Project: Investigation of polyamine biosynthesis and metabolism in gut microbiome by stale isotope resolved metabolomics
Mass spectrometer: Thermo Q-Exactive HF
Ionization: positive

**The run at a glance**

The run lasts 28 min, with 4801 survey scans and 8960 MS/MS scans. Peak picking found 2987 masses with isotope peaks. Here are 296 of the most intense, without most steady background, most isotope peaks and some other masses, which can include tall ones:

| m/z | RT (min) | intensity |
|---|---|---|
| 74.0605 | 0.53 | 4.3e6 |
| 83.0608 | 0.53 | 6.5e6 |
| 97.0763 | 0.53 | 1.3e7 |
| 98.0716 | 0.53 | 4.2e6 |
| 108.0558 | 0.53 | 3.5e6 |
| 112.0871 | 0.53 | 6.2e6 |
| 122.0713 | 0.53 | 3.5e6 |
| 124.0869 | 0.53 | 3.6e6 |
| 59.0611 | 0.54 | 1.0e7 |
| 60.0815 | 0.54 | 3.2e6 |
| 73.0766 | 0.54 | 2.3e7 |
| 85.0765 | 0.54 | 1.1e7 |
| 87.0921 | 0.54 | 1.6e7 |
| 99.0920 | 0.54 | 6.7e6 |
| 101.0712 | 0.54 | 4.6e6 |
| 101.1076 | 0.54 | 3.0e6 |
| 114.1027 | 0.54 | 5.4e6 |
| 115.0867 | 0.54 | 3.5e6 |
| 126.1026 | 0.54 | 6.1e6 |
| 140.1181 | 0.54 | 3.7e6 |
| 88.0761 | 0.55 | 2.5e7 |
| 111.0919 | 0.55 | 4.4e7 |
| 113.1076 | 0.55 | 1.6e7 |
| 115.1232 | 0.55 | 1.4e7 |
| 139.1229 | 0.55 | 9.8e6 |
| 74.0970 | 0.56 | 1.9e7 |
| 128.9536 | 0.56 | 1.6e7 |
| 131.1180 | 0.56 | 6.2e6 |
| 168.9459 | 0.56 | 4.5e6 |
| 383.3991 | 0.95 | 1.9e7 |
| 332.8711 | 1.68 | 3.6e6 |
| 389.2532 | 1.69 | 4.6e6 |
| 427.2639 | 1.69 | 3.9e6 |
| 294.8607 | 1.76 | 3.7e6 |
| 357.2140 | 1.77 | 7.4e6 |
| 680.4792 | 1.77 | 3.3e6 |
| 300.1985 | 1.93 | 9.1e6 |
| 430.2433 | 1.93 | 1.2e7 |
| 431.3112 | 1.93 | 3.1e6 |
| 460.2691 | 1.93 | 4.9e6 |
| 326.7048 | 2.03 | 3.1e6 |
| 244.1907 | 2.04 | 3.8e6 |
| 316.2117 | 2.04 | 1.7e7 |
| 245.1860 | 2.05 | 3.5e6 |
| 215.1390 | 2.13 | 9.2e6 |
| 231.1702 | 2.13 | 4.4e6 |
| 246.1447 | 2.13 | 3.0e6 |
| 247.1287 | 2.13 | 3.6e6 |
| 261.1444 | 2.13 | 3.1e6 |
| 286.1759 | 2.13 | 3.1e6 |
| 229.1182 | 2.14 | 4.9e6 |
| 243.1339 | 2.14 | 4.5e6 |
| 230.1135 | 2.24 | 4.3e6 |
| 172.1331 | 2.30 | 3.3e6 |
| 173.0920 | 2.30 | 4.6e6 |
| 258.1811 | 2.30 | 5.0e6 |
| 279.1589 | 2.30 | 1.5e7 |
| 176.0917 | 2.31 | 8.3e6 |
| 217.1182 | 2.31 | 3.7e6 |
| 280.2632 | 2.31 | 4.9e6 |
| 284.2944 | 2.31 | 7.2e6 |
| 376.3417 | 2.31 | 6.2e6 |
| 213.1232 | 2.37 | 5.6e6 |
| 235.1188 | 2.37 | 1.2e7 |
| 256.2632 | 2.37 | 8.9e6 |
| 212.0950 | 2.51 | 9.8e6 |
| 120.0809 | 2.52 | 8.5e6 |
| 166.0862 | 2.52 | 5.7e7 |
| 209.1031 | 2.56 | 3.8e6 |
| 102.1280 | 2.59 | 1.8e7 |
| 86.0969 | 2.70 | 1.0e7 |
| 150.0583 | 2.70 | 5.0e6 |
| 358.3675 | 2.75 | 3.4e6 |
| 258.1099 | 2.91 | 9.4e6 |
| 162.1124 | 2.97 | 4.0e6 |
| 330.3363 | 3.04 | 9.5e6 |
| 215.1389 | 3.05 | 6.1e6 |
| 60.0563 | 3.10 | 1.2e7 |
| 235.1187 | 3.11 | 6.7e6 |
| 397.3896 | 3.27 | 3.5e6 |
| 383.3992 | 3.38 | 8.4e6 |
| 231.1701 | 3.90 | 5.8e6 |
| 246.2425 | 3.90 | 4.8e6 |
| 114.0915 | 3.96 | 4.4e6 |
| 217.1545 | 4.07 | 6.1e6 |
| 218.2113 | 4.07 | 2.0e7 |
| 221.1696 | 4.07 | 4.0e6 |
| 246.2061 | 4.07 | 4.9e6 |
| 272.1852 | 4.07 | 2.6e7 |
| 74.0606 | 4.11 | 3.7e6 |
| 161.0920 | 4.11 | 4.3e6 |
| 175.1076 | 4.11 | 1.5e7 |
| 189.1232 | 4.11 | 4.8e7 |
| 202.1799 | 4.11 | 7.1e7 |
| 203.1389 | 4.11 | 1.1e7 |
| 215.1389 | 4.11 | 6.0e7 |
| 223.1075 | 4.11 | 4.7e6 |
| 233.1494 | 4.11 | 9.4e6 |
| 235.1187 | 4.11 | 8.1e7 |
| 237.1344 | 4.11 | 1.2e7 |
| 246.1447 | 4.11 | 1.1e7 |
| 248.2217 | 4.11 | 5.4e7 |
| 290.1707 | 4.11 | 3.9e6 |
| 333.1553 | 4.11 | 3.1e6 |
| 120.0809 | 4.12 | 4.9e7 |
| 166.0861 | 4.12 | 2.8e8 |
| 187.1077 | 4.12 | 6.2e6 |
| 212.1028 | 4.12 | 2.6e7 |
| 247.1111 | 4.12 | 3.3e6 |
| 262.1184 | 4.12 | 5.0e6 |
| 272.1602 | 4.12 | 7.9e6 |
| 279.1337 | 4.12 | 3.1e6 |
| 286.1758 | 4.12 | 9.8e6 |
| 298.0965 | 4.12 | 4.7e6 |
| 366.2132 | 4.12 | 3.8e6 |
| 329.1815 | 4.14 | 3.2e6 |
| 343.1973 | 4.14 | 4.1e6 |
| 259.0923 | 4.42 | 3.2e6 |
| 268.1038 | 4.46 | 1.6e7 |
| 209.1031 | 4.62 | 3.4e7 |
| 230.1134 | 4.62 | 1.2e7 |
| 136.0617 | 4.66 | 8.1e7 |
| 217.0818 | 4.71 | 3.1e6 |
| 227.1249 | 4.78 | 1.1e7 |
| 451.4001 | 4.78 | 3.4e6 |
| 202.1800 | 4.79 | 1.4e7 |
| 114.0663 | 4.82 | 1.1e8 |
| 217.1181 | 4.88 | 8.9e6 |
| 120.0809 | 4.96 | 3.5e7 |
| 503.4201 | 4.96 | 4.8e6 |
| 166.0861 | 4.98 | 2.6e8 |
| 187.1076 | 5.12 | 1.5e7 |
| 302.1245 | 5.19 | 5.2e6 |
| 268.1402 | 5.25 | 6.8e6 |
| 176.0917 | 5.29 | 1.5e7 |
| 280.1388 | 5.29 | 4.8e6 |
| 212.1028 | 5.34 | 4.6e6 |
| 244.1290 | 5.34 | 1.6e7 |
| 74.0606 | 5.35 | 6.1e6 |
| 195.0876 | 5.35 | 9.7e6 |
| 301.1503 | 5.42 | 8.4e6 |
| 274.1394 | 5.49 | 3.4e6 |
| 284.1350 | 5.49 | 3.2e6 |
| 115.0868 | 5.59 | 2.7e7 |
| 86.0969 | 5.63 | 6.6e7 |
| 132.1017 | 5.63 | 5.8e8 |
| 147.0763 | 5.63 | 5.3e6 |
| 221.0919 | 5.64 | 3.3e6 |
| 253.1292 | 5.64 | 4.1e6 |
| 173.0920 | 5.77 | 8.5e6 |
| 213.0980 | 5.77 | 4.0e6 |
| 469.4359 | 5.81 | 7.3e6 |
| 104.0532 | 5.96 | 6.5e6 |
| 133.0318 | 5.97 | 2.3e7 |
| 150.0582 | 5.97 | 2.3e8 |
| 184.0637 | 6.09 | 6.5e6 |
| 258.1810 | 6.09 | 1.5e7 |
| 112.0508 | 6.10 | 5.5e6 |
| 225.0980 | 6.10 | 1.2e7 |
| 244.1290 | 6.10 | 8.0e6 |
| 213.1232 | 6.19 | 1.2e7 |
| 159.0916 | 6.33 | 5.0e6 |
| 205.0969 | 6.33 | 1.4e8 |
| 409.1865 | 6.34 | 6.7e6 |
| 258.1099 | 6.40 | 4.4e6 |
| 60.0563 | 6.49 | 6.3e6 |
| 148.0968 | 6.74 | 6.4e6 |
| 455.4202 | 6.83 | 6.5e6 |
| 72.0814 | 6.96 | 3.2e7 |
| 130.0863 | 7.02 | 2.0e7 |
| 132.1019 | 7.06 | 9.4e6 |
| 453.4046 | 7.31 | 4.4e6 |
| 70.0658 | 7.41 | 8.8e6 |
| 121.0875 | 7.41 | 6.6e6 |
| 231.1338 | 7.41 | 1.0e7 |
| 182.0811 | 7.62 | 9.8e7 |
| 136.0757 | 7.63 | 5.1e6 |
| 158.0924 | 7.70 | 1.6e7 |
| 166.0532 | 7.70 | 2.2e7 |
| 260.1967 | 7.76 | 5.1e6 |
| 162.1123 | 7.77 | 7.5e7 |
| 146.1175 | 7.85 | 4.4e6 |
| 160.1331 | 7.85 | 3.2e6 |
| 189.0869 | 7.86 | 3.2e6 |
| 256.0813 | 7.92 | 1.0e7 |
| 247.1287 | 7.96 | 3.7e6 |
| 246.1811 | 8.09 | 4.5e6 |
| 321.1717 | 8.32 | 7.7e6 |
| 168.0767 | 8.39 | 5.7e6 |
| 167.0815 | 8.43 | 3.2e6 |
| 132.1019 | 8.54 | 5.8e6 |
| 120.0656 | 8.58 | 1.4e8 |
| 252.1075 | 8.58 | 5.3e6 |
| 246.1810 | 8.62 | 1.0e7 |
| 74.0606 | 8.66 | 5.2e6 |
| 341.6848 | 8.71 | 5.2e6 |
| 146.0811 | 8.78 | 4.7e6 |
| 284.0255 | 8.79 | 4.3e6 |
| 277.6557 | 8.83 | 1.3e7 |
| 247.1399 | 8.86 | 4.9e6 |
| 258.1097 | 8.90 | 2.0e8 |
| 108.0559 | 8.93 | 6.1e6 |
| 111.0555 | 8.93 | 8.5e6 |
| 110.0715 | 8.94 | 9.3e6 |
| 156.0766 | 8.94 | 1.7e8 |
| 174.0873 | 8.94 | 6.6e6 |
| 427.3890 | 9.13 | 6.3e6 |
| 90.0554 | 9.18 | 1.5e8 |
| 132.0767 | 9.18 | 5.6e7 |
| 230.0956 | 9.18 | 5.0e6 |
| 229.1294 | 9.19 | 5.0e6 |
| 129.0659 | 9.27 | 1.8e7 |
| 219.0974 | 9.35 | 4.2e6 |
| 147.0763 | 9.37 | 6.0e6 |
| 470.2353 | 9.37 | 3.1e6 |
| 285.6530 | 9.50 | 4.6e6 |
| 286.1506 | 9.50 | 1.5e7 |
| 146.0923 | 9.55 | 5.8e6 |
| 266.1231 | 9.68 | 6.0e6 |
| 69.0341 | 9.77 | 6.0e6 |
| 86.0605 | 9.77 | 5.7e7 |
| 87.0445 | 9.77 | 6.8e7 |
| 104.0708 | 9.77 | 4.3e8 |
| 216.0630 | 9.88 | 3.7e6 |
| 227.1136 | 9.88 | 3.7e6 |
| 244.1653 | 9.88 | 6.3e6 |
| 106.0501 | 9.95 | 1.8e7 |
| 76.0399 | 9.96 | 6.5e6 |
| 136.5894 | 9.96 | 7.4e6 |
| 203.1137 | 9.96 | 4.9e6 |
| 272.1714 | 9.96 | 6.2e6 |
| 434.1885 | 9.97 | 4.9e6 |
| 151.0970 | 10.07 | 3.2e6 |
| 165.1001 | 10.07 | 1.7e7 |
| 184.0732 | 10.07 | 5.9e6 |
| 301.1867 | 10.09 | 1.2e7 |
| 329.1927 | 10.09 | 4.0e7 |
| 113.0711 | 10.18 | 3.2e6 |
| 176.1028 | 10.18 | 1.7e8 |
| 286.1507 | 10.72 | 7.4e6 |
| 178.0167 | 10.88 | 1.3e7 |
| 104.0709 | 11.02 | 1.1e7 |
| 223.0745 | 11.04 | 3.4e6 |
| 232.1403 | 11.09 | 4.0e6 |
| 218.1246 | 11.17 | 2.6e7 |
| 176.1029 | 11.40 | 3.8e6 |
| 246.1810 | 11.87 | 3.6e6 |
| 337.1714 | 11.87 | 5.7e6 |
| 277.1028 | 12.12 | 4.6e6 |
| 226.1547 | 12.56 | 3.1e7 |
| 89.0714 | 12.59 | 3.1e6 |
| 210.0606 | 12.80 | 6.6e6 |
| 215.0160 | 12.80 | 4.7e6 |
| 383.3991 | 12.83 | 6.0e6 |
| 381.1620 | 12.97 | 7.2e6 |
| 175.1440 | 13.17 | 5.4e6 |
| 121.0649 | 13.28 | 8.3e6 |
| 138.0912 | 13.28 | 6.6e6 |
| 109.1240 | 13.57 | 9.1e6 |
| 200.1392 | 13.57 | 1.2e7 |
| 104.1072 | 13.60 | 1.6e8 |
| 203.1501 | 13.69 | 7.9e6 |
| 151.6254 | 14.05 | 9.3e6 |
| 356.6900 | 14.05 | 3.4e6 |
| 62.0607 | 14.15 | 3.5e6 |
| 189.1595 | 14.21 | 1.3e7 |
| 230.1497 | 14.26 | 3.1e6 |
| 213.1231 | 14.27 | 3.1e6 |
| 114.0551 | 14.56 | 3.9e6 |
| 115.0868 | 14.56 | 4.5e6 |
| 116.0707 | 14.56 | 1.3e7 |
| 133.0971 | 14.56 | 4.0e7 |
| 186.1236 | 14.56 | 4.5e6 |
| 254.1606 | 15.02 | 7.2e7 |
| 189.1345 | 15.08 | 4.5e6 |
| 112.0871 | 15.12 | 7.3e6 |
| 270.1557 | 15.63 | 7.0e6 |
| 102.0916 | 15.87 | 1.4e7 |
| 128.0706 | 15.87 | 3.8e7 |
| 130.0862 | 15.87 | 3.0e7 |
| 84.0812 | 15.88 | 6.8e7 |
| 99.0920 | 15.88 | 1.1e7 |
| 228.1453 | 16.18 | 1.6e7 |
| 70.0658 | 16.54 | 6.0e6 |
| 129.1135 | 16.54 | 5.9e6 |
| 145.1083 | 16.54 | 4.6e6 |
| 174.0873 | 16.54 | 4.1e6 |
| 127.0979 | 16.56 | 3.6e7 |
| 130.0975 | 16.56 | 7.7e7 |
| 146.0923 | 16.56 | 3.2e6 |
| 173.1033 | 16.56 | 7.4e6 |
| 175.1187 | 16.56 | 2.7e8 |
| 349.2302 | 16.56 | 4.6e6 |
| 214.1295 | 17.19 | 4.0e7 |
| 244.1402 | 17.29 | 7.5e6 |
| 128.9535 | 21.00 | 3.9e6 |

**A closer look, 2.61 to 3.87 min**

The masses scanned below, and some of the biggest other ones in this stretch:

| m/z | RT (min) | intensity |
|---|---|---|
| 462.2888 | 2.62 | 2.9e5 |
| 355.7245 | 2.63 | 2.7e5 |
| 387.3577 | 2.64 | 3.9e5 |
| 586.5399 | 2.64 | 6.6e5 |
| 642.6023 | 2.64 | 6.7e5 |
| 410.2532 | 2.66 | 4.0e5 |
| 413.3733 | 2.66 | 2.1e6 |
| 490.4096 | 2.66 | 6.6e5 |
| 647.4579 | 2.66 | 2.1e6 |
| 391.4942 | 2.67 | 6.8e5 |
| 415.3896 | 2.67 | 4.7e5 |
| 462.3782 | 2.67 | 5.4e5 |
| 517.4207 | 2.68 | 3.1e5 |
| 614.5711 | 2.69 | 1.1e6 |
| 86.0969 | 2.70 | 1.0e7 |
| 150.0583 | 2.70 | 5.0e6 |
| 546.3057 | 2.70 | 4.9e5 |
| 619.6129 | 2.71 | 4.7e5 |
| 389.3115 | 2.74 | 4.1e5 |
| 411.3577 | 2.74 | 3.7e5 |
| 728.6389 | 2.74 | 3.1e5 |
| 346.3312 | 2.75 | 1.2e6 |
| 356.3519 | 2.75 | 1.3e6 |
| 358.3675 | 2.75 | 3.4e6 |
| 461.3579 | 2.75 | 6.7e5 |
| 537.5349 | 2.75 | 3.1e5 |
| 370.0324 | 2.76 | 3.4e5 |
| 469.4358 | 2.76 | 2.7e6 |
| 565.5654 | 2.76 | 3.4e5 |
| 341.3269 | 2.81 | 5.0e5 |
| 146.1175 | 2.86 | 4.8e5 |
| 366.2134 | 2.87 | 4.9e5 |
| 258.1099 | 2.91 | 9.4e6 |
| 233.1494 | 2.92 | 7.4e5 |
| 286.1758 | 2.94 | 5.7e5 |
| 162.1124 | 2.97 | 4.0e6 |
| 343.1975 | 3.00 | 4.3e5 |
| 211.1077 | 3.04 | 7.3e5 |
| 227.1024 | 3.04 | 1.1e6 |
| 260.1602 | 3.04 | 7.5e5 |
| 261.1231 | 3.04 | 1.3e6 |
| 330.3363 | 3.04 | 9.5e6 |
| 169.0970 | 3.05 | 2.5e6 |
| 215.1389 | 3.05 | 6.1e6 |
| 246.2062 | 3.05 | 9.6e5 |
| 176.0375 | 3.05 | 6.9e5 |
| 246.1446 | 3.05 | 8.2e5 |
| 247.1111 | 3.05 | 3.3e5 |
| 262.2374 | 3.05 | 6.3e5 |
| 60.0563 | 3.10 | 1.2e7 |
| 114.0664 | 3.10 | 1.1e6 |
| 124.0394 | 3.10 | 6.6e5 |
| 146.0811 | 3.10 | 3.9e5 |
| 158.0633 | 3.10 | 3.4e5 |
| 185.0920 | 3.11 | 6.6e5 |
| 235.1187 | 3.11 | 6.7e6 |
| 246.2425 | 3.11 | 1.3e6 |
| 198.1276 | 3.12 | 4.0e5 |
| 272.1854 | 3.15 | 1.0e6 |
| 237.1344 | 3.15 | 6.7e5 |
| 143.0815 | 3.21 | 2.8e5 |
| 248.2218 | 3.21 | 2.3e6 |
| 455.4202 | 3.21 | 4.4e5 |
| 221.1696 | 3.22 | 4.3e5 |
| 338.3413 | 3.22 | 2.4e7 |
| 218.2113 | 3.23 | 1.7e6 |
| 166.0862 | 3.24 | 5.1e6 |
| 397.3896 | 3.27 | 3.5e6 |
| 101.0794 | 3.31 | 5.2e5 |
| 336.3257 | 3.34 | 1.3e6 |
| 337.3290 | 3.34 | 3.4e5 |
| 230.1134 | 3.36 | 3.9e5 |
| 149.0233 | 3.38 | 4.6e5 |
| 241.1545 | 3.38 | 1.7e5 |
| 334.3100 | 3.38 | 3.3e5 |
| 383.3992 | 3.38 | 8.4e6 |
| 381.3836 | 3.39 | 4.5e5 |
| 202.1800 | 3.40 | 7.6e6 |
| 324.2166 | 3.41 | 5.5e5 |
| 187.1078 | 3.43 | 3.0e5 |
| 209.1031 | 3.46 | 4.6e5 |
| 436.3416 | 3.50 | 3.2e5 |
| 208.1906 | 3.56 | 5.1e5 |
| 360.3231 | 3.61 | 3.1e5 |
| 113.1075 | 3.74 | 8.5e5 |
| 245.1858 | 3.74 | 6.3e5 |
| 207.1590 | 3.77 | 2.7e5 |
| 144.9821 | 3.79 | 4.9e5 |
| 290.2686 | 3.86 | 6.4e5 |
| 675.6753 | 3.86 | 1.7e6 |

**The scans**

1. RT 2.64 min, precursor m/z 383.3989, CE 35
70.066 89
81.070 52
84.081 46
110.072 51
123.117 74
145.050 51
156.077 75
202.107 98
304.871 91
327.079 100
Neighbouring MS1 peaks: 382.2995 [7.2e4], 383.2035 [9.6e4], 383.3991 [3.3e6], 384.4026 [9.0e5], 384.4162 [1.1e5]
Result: Ion formula probably C24H51N2O+. This ion alone may not settle the call. Some main peaks are unassigned, so the spectrum may be mixed.

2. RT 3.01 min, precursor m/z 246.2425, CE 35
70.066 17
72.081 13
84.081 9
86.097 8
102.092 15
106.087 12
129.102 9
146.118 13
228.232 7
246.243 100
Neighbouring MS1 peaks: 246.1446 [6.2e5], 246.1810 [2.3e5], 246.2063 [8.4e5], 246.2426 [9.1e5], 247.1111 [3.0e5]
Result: The ion is C14H32NO2+. Confidence 1.00.
Fragment ions: 228.232 C14H30NO+ loss of H2O; 246.243 precursor

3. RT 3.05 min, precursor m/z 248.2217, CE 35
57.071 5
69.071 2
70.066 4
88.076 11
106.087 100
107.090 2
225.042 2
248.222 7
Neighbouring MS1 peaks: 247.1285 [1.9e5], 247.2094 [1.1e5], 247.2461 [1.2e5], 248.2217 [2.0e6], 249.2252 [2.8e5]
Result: The ion is C13H30NO3+. Confidence 0.99. Likely class: Organonitrogen compounds.
Fragment ions: 57.071 C4H9+ loss of C9H21NO3; 70.066 C4H8N+; 88.076 C4H10NO+ loss of C9H20O2; 106.087 C4H12NO2+ loss of C9H18O; 248.222 precursor

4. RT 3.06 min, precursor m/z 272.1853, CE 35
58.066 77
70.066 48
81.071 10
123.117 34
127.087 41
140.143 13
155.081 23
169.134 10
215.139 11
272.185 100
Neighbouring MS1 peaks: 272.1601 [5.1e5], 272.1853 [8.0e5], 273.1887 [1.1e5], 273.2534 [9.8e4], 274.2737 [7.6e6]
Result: Ion C14H26NO4+, likely [M+H]+ of C14H25NO4; structure open. Confidence 0.96.
Fragment ions: 58.066 C3H8N+; 70.066 C4H8N+; 81.071 C6H9+ loss of C8H17NO4; 123.117 C9H15+ loss of C5H11NO4; 140.143 C9H18N+ loss of C5H8O4; 272.185 precursor
Chance of each structure for C14H25NO4 [M+H]+: CC1(C)CC(OC(=O)CCCC(=O)O)CC(C)(C)N1, p=41%; COC(=O)CCC(=O)OC1CC(C)(C)NC(C)(C)C1, p=22%; CC(CC(=O)OC1CC(C)(C)NC(C)(C)C1)C(=O)O, p=6%; something else, p=31%

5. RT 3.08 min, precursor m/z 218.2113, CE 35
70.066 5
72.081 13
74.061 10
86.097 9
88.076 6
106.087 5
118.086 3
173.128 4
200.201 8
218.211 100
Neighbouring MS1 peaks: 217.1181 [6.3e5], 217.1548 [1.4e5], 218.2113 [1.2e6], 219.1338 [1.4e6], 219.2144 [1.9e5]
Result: Ion C12H28NO2+, likely [M+H]+ of C12H27NO2; structure open. Confidence 0.76.
Fragment ions: 70.066 C4H8N+; 72.081 C4H10N+ loss of C8H18O2; 74.061 C3H8NO+ loss of C9H20O; 86.097 C5H12N+ loss of C7H16O2; 88.076 C4H10NO+ loss of C8H18O; 106.087 C4H12NO2+ loss of C8H16; 118.086 C5H12NO2+ loss of C7H16; 200.201 C12H26NO+ loss of H2O; 218.211 precursor
Chance of each structure: 2-[2-hydroxyethyl(octyl)amino]ethanol, CCCCCCCCN(CCO)CCO as [M+H]+, p=11%; Dodecanoic acid, CCCCCCCCCCCC(=O)O as [M+NH4]+, p=5%; something else, p=84%

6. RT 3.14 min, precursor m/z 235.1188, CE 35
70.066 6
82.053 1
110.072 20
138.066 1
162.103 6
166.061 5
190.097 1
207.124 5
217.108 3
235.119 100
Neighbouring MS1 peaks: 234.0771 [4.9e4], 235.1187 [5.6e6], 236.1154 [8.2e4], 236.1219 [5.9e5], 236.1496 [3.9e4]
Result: [M+H]+ of Cyclo(his-pro) (C11H14N4O2); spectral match. O=C1NC(Cc2cnc[nH]2)C(=O)N2CCCC12. Compound class: Organic acids and derivatives / Carboxylic acids and derivatives.
Fragment ions: 70.066 C4H8N+ loss of C7H7N3O2; 110.072 C5H8N3+ loss of C6H7NO2; 138.066 C6H8N3O+ loss of C5H7NO; 162.103 C9H12N3+ loss of C2H3NO2; 166.061 C7H8N3O2+ loss of C4H7N; 190.097 C10H12N3O+ loss of CH3NO; 207.124 C10H15N4O+ loss of CO; 217.108 C11H13N4O+ loss of H2O; 235.119 precursor

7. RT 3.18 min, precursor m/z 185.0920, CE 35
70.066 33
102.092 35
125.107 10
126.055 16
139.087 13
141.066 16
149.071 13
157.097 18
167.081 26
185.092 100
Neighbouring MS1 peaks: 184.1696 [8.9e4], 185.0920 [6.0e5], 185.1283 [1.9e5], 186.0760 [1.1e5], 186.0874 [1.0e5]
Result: The ion is C8H13N2O3+. Confidence 0.99.
Fragment ions: 70.066 C4H8N+ loss of C4H5NO3; 102.092 C5H12NO+ loss of C3HNO2; 126.055 C6H8NO2+ loss of C2H5NO; 139.087 C7H11N2O+ loss of CH2O2; 141.066 C6H9N2O2+ loss of C2H4O; 149.071 C8H9N2O+ loss of 2 H2O; 157.097 C7H13N2O2+ loss of CO; 167.081 C8H11N2O2+ loss of H2O; 185.092 precursor

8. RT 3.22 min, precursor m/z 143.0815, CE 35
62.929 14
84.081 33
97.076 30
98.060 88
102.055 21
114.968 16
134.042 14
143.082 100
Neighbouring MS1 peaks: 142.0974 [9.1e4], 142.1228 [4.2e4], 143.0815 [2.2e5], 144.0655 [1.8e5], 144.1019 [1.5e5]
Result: The ion is C6H11N2O2+. Confidence 1.00.
Fragment ions: 84.081 C5H10N+ loss of CHNO2; 97.076 C5H9N2+ loss of CH2O2; 98.060 C5H8NO+ loss of CH3NO; 102.055 C4H8NO2+ loss of C2H3N; 143.082 precursor

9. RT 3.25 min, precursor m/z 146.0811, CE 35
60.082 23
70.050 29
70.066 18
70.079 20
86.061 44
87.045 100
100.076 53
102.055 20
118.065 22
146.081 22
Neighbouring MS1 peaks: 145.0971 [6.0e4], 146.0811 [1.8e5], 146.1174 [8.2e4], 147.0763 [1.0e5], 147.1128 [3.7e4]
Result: Ion C6H12NO3+, likely [M+H]+ of C6H11NO3; structure open. Confidence 0.96.
Fragment ions: 60.082 C3H10N+ loss of C3H2O3; 70.066 C4H8N+ loss of C2H4O3; 86.061 C4H8NO+ loss of C2H4O2; 87.045 C4H7O2+ loss of C2H5NO; 100.076 C5H10NO+ loss of CH2O2; 102.055 C4H8NO2+ loss of C2H4O; 146.081 precursor

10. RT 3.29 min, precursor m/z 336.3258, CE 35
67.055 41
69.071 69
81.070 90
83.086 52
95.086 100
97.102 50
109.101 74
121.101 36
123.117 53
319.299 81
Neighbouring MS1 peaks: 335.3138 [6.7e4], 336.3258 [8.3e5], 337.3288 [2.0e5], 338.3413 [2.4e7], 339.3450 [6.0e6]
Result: Ion C22H42NO+, likely [M+H]+ of C22H41NO; structure open. Confidence 0.93.
Fragment ions: 67.055 C5H7+; 69.071 C5H9+; 81.070 C6H9+; 83.086 C6H11+; 95.086 C7H11+; 97.102 C7H13+; 109.101 C8H13+; 121.101 C9H13+; 123.117 C9H15+; 319.299 C22H39O+ loss of NH3

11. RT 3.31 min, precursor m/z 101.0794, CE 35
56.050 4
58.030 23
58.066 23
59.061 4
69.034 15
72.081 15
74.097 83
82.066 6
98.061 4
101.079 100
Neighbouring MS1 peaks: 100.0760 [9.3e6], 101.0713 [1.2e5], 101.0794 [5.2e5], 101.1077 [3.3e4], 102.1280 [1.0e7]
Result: Formula: undetermined. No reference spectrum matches.

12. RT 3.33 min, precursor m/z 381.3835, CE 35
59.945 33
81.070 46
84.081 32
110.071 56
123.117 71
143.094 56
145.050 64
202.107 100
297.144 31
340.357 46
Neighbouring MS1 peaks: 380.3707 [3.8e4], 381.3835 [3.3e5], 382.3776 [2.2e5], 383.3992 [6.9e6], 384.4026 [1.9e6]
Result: By mass alone: 123.117 C9H15+, 110.071 C5H8N3+, 84.081 C5H10N+, 81.070 C6H9+. Formula: undetermined. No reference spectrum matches.

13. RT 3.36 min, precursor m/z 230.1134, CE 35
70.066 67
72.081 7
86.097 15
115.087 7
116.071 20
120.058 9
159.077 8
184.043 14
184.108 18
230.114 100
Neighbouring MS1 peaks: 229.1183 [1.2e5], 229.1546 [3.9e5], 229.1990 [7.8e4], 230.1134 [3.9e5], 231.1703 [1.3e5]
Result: Ion C9H16N3O4+, likely [M+H]+ of C9H15N3O4; structure open. Confidence 0.92.
Fragment ions: 70.066 C4H8N+ loss of C5H8N2O4; 72.081 C4H10N+ loss of C5H6N2O4; 86.097 C5H12N+ loss of C4H4N2O4; 115.087 C5H11N2O+ loss of C4H5NO3; 116.071 C5H10NO2+ loss of C4H6N2O2; 120.058 C8H8O+•; 159.077 C6H11N2O3+ loss of C3H5NO; 184.108 C8H14N3O2+ loss of CH2O2; 230.114 precursor

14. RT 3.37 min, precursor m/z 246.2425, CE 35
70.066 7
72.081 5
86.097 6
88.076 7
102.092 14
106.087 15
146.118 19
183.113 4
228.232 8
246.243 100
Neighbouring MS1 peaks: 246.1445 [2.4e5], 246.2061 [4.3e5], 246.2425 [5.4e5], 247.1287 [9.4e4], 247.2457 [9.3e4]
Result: The ion is C14H32NO2+. Confidence 1.00.
Fragment ions: 228.232 C14H30NO+ loss of H2O; 246.243 precursor

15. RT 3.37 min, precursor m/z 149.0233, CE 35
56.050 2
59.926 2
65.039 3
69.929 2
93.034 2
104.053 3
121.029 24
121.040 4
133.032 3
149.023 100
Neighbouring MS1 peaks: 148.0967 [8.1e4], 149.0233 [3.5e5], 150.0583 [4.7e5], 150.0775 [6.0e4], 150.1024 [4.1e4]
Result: The ion is C8H5O3+. Confidence 1.00.
Fragment ions: 65.039 C5H5+ loss of C3O3; 93.034 C6H5O+ loss of C2O2; 121.029 C7H5O2+ loss of CO; 149.023 precursor

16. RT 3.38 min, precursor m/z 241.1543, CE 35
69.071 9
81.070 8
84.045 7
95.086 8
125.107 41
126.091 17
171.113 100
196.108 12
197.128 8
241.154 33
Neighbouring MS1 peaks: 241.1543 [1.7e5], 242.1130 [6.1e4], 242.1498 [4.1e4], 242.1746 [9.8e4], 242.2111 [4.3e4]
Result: The ion is C12H21N2O3+. Confidence 0.91. Likely class: Carboxylic acids and derivatives.
Fragment ions: 69.071 C5H9+ loss of C7H12N2O3; 81.070 C6H9+ loss of C6H12N2O3; 84.045 C4H6NO+ loss of C8H15NO2; 95.086 C7H11+ loss of C5H10N2O3; 125.107 C7H13N2+ loss of C5H8O3; 126.091 C7H12NO+ loss of C5H9NO2; 171.113 C8H15N2O2+ loss of C4H6O; 197.128 C10H17N2O2+ loss of C2H4O; 241.154 precursor

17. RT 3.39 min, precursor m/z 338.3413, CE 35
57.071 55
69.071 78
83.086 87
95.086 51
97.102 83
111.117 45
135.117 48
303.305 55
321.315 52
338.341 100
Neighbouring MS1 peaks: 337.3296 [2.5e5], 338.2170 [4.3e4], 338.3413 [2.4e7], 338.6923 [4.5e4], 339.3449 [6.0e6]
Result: The ion is C22H44NO+. Confidence 1.00. Likely class: Fatty Acyls. Possibly formed in the source.
Fragment ions: 57.071 C4H9+; 69.071 C5H9+; 83.086 C6H11+; 95.086 C7H11+; 97.102 C7H13+; 111.117 C8H15+; 135.117 C10H15+; 303.305 C22H39+ loss of H2O + NH3; 321.315 C22H41O+ loss of NH3; 338.341 precursor

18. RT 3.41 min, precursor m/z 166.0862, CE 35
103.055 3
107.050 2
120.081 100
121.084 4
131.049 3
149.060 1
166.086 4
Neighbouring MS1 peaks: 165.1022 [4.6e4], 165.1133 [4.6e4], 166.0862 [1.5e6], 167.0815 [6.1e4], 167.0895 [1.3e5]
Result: Neutral formula C9H11NO2 ([M+H]+); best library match Phenylalanine, SMILES NC(Cc1ccccc1)C(=O)O. (Carboxylic acids and derivatives).
Fragment ions: 103.055 C8H7+ loss of CH5NO2; 107.050 C7H7O+ loss of C2H5NO; 120.081 C8H10N+ loss of CH2O2; 131.049 C9H7O+ loss of H2O + NH3; 149.060 C9H9O2+ loss of NH3; 166.086 precursor

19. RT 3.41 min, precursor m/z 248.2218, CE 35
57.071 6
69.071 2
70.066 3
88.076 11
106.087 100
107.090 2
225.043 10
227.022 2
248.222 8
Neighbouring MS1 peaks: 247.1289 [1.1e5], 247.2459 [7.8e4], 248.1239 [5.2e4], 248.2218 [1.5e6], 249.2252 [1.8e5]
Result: The ion is C13H30NO3+. Confidence 1.00. Likely class: Organonitrogen compounds.
Fragment ions: 57.071 C4H9+ loss of C9H21NO3; 88.076 C4H10NO+ loss of C9H20O2; 106.087 C4H12NO2+ loss of C9H18O; 248.222 precursor

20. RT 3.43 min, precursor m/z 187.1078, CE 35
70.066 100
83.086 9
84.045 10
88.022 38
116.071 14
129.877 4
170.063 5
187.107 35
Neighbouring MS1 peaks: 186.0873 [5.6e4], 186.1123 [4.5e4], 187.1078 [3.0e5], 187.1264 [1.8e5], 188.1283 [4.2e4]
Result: The ion is C8H15N2O3+. Confidence 0.95. Likely class: Carboxylic acids and derivatives. Possibly formed in the source.
Fragment ions: 70.066 C4H8N+ loss of C4H7NO3; 83.086 C6H11+ loss of C2H4N2O3; 84.045 C4H6NO+ loss of C4H9NO2; 116.071 C5H10NO2+ loss of C3H5NO; 187.107 precursor

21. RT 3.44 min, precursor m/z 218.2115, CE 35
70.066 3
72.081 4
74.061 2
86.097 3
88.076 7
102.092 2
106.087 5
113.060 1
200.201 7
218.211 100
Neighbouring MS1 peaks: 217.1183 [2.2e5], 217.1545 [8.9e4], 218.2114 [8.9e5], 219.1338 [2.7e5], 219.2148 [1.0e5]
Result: Ion C12H28NO2+, likely [M+H]+ of C12H27NO2; structure open. Confidence 0.75.
Fragment ions: 70.066 C4H8N+; 72.081 C4H10N+ loss of C8H18O2; 74.061 C3H8NO+ loss of C9H20O; 86.097 C5H12N+ loss of C7H16O2; 88.076 C4H10NO+ loss of C8H18O; 102.092 C5H12NO+ loss of C7H16O; 106.087 C4H12NO2+ loss of C8H16; 200.201 C12H26NO+ loss of H2O; 218.211 precursor
Chance of each structure: 2-[2-hydroxyethyl(octyl)amino]ethanol, CCCCCCCCN(CCO)CCO as [M+H]+, p=11%; Dodecanoic acid, CCCCCCCCCCCC(=O)O as [M+NH4]+, p=5%; something else, p=84%

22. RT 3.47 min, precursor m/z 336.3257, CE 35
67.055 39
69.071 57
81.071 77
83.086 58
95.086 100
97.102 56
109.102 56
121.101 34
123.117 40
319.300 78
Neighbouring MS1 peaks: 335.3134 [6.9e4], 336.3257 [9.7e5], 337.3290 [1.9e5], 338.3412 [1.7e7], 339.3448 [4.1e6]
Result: Ion C22H42NO+, likely [M+H]+ of C22H41NO; structure open. Confidence 0.93.
Fragment ions: 67.055 C5H7+; 69.071 C5H9+; 81.071 C6H9+; 83.086 C6H11+; 95.086 C7H11+; 97.102 C7H13+; 109.102 C8H13+; 121.101 C9H13+; 123.117 C9H15+; 319.300 C22H39O+ loss of NH3

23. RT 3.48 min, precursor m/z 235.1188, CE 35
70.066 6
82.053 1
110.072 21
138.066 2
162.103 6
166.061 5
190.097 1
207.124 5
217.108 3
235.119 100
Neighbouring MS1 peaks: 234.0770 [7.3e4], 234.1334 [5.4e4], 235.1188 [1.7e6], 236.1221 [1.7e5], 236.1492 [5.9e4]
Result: Level 2: Cyclo(his-pro) | C11H14N4O2 | [M+H]+ | O=C1NC(Cc2cnc[nH]2)C(=O)N2CCCC12. Belongs to Carboxylic acids and derivatives.
Fragment ions: 70.066 C4H8N+ loss of C7H7N3O2; 110.072 C5H8N3+ loss of C6H7NO2; 138.066 C6H8N3O+ loss of C5H7NO; 162.103 C9H12N3+ loss of C2H3NO2; 166.061 C7H8N3O2+ loss of C4H7N; 190.097 C10H12N3O+ loss of CH3NO; 207.124 C10H15N4O+ loss of CO; 217.108 C11H13N4O+ loss of H2O; 235.119 precursor

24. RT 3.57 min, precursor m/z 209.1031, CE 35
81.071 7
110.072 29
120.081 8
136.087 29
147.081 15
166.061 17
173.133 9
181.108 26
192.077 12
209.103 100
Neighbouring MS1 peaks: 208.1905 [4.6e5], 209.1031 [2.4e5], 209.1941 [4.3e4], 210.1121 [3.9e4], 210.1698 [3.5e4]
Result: The ion is C9H13N4O2+. Confidence 1.00. Likely class: Carboxylic acids and derivatives.
Fragment ions: 81.071 C6H9+ loss of C3H4N4O2; 110.072 C5H8N3+ loss of C4H5NO2; 120.081 C8H10N+ loss of CH3N3O2; 136.087 C7H10N3+ loss of C2H3NO2; 166.061 C7H8N3O2+ loss of C2H5N; 181.108 C8H13N4O+ loss of CO; 192.077 C9H10N3O2+ loss of NH3; 209.103 precursor

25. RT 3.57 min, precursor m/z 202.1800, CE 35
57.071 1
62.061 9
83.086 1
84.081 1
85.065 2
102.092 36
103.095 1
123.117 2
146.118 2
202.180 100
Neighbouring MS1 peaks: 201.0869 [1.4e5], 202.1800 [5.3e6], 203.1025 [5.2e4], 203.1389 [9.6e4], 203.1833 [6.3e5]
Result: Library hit: 4-Hydroxy-1-(2-hydroxyethyl)-2,2,6,6-tetramethylpiperidine; C11H23NO2; [M+H]+; CC1(C)CC(O)CC(C)(C)N1CCO.
Fragment ions: 62.061 C2H8NO+ loss of C9H16O; 83.086 C6H11+ loss of C5H13NO2; 84.081 C5H10N+ tetrahydropyridinium (piperidine type); 85.065 C5H9O+ loss of C6H15NO; 102.092 C5H12NO+ loss of C6H12O; 123.117 C9H15+; 146.118 C7H16NO2+ loss of C4H8; 202.180 precursor

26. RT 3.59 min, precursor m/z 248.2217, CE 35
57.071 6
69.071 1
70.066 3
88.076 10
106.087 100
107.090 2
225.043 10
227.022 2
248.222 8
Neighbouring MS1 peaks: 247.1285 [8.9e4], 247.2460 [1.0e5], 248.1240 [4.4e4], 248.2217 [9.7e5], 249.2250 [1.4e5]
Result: The ion is C13H30NO3+. Confidence 1.00. Likely class: Organonitrogen compounds.
Fragment ions: 57.071 C4H9+ loss of C9H21NO3; 88.076 C4H10NO+ loss of C9H20O2; 106.087 C4H12NO2+ loss of C9H18O; 248.222 precursor

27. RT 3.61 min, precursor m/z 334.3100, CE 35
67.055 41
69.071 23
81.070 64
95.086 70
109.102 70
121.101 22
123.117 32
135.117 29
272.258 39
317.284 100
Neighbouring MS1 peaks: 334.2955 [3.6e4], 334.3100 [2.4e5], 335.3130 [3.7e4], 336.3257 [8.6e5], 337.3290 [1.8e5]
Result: The ion is C22H40NO+. Confidence 1.00.
Fragment ions: 67.055 C5H7+; 69.071 C5H9+; 81.070 C6H9+; 95.086 C7H11+; 109.102 C8H13+; 121.101 C9H13+; 123.117 C9H15+; 135.117 C10H15+ loss of C12H25NO; 317.284 C22H37O+ loss of NH3

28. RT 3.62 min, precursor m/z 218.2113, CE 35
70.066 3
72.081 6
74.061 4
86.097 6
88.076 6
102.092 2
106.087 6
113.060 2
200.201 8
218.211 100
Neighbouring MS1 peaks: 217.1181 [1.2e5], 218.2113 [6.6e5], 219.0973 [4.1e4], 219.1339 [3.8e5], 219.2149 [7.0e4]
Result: Ion C12H28NO2+, likely [M+H]+ of C12H27NO2; structure open. Confidence 0.75.
Fragment ions: 70.066 C4H8N+; 72.081 C4H10N+ loss of C8H18O2; 74.061 C3H8NO+ loss of C9H20O; 86.097 C5H12N+ loss of C7H16O2; 88.076 C4H10NO+ loss of C8H18O; 102.092 C5H12NO+ loss of C7H16O; 106.087 C4H12NO2+ loss of C8H16; 200.201 C12H26NO+ loss of H2O; 218.211 precursor
Chance of each structure: 2-[2-hydroxyethyl(octyl)amino]ethanol, CCCCCCCCN(CCO)CCO as [M+H]+, p=11%; Dodecanoic acid, CCCCCCCCCCCC(=O)O as [M+NH4]+, p=5%; something else, p=84%

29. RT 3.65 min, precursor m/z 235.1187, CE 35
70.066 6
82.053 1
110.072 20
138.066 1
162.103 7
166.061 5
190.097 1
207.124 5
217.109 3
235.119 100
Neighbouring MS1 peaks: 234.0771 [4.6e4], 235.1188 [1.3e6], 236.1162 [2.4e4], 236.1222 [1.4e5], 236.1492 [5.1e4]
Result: Level 2: Cyclo(his-pro) | C11H14N4O2 | [M+H]+ | O=C1NC(Cc2cnc[nH]2)C(=O)N2CCCC12. (Organic acids and derivatives / Carboxylic acids and derivatives).
Fragment ions: 70.066 C4H8N+ loss of C7H7N3O2; 110.072 C5H8N3+ loss of C6H7NO2; 138.066 C6H8N3O+ loss of C5H7NO; 162.103 C9H12N3+ loss of C2H3NO2; 166.061 C7H8N3O2+ loss of C4H7N; 190.097 C10H12N3O+ loss of CH3NO; 207.124 C10H15N4O+ loss of CO; 217.109 C11H13N4O+ loss of H2O; 235.119 precursor

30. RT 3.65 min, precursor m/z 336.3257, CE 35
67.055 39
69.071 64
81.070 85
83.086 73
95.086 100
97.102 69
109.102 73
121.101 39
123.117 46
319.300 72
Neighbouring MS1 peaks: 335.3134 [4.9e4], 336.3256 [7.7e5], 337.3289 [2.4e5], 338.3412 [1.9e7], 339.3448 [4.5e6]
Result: Ion C22H42NO+, likely [M+H]+ of C22H41NO; structure open. Confidence 0.93.
Fragment ions: 67.055 C5H7+; 69.071 C5H9+; 81.070 C6H9+; 83.086 C6H11+; 95.086 C7H11+; 97.102 C7H13+; 109.102 C8H13+; 121.101 C9H13+; 123.117 C9H15+; 319.300 C22H39O+ loss of NH3

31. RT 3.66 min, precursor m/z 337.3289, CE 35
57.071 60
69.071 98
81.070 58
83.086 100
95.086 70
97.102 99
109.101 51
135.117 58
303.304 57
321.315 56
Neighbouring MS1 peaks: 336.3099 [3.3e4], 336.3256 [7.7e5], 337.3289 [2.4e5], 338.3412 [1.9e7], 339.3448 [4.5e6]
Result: Probably FA 22:2 amide, C22H41NO, as [M+H]+. What was isolated is the M+1 isotope of that ion. Confidence 0.85.

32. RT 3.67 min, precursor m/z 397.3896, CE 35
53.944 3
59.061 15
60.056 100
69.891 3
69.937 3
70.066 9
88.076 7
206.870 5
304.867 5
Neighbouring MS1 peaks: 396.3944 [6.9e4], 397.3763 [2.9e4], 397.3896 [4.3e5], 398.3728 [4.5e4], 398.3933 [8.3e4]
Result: By mass alone: 88.076 C4H10NO+, 70.066 C4H8N+. Formula: undetermined. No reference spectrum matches.

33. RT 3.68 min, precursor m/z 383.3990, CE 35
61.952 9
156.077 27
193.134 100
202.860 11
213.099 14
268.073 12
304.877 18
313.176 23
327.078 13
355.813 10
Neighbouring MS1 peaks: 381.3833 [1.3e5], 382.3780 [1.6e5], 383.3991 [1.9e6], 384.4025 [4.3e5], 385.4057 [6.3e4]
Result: Ion formula probably C24H51N2O+. This ion alone may not settle the call. Some main peaks are unassigned, so the spectrum may be mixed.

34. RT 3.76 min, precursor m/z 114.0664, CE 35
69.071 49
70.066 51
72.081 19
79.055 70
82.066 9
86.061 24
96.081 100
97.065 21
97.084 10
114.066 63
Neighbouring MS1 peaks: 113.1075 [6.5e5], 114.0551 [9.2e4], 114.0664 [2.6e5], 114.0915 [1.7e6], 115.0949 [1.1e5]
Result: The ion is C4H8N3O+. The spectrum may be mixed.

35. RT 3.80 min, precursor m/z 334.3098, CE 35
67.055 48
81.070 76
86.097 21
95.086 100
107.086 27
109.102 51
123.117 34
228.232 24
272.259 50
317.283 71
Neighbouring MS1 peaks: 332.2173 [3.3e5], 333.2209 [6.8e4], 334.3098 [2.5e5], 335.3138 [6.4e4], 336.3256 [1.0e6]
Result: The ion is C22H40NO+. Confidence 1.00.
Fragment ions: 67.055 C5H7+; 81.070 C6H9+; 86.097 C5H12N+; 95.086 C7H11+; 107.086 C8H11+; 109.102 C8H13+; 123.117 C9H15+; 228.232 C14H30NO+ loss of C8H10

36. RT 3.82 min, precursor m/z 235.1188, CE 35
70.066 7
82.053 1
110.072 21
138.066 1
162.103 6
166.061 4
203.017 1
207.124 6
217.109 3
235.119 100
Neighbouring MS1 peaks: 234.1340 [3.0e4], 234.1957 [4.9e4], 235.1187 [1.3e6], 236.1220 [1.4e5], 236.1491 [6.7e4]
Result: C11H14N4O2, seen as [M+H]+. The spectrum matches Cyclo(his-pro), [nH]1cncc1CC1NC(=O)C2CCCN2C1=O (MSI level 2). Class: Organic acids and derivatives / Carboxylic acids and derivatives.
Fragment ions: 70.066 C4H8N+ loss of C7H7N3O2; 110.072 C5H8N3+ loss of C6H7NO2; 138.066 C6H8N3O+ loss of C5H7NO; 162.103 C9H12N3+ loss of C2H3NO2; 166.061 C7H8N3O2+ loss of C4H7N; 207.124 C10H15N4O+ loss of CO; 217.109 C11H13N4O+ loss of H2O; 235.119 precursor

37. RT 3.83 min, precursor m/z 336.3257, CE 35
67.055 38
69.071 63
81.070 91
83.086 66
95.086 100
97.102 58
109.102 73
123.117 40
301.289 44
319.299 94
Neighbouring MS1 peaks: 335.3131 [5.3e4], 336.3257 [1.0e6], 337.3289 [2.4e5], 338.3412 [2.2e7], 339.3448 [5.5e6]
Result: Ion C22H42NO+, likely [M+H]+ of C22H41NO; structure open. Confidence 0.93.
Fragment ions: 67.055 C5H7+; 69.071 C5H9+; 81.070 C6H9+; 83.086 C6H11+; 95.086 C7H11+; 97.102 C7H13+; 109.102 C8H13+; 123.117 C9H15+; 301.289 C22H37+ loss of H2O + NH3

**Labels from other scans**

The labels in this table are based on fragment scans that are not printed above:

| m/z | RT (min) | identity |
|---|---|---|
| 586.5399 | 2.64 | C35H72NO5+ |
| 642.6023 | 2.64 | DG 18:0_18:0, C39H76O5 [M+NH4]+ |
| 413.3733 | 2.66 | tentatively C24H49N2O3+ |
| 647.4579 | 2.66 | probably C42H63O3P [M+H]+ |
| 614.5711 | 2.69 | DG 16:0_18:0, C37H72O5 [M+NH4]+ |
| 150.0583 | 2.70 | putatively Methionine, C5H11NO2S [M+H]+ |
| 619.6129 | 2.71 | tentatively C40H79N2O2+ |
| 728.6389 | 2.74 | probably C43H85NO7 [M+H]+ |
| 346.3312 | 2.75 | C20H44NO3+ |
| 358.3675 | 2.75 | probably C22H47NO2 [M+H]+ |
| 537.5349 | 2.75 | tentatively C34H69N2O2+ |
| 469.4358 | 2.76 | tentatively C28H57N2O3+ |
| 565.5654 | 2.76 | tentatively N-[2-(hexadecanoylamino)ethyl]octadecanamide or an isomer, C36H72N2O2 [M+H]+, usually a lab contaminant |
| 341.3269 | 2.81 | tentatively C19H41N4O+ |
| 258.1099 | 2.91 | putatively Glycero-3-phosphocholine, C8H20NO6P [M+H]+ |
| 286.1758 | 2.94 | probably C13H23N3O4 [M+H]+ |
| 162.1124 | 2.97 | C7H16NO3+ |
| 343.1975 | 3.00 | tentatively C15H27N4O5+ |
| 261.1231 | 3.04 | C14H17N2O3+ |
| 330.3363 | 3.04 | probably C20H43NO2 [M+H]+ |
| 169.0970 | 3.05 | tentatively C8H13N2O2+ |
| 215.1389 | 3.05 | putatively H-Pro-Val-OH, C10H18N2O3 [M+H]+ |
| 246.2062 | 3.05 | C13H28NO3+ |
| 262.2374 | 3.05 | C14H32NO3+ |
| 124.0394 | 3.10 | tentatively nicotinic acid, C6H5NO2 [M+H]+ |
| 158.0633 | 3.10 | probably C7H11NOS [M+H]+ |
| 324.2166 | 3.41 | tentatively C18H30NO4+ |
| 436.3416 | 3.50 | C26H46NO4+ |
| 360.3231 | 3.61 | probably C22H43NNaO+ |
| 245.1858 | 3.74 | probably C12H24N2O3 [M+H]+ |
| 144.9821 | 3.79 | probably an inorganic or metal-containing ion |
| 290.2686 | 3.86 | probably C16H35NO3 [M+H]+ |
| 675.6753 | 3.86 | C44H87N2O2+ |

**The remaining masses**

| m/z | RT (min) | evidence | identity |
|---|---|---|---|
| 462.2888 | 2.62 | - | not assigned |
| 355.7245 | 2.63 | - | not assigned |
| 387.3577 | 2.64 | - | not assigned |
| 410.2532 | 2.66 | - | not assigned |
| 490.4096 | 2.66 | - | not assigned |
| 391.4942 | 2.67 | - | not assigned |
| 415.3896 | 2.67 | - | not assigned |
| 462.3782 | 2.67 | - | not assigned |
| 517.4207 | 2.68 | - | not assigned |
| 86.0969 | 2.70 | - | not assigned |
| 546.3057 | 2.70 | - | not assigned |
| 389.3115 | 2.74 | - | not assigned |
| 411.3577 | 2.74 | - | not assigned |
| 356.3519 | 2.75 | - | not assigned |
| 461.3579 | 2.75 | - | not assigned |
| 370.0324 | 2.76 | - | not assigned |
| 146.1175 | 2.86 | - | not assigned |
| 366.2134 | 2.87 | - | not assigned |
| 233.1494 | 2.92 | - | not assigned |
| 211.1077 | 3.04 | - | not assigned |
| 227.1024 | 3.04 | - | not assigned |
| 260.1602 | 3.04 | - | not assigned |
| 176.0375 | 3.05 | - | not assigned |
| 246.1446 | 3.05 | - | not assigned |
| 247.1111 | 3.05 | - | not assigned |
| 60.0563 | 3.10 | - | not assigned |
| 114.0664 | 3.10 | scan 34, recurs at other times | probably C4H8N3O+ (the spectrum may be mixed) (perhaps background, or a peak's tail) |
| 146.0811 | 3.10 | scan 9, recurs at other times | probably C6H11NO3 [M+H]+ (perhaps background, or a peak's tail) |
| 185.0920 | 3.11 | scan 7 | C8H13N2O3+ |
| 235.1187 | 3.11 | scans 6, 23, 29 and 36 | putatively Cyclo(his-pro), C11H14N4O2 [M+H]+ |
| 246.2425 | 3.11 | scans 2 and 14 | C14H32NO2+ |
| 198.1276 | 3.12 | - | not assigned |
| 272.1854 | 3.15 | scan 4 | probably C14H25NO4 [M+H]+ |
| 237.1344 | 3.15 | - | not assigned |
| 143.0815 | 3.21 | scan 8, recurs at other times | C6H11N2O2+ (perhaps background, or a peak's tail) |
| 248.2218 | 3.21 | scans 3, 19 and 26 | C13H30NO3+ |
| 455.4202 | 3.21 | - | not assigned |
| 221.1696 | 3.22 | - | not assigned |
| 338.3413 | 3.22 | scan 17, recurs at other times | C22H44NO+ (perhaps background, or a peak's tail) |
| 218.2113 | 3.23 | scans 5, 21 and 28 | probably C12H27NO2 [M+H]+ |
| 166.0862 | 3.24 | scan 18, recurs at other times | putatively Phenylalanine, C9H11NO2 [M+H]+ (perhaps background, or a peak's tail) |
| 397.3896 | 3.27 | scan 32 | not assigned |
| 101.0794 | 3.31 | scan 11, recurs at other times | not assigned (perhaps background, or a peak's tail) |
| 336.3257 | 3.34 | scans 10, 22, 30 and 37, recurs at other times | probably C22H41NO [M+H]+ (perhaps background, or a peak's tail) |
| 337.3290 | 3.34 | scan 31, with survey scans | probably an isotope peak of 336.3257 |
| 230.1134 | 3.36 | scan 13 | probably C9H15N3O4 [M+H]+ |
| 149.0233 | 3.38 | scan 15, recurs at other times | C8H5O3+ (perhaps background, or a peak's tail) |
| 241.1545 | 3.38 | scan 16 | C12H21N2O3+ |
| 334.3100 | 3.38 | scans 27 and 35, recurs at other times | C22H40NO+ (perhaps background, or a peak's tail) |
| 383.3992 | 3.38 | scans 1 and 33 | tentatively C24H51N2O+ (the spectrum may be mixed) |
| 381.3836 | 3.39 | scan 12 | not assigned |
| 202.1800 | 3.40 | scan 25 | putatively 4-Hydroxy-1-(2-hydroxyethyl)-2,2,6,6-tetramethylpiperidine, C11H23NO2 [M+H]+, usually a lab contaminant |
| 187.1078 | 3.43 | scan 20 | C8H15N2O3+ |
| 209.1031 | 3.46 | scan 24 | C9H13N4O2+ |
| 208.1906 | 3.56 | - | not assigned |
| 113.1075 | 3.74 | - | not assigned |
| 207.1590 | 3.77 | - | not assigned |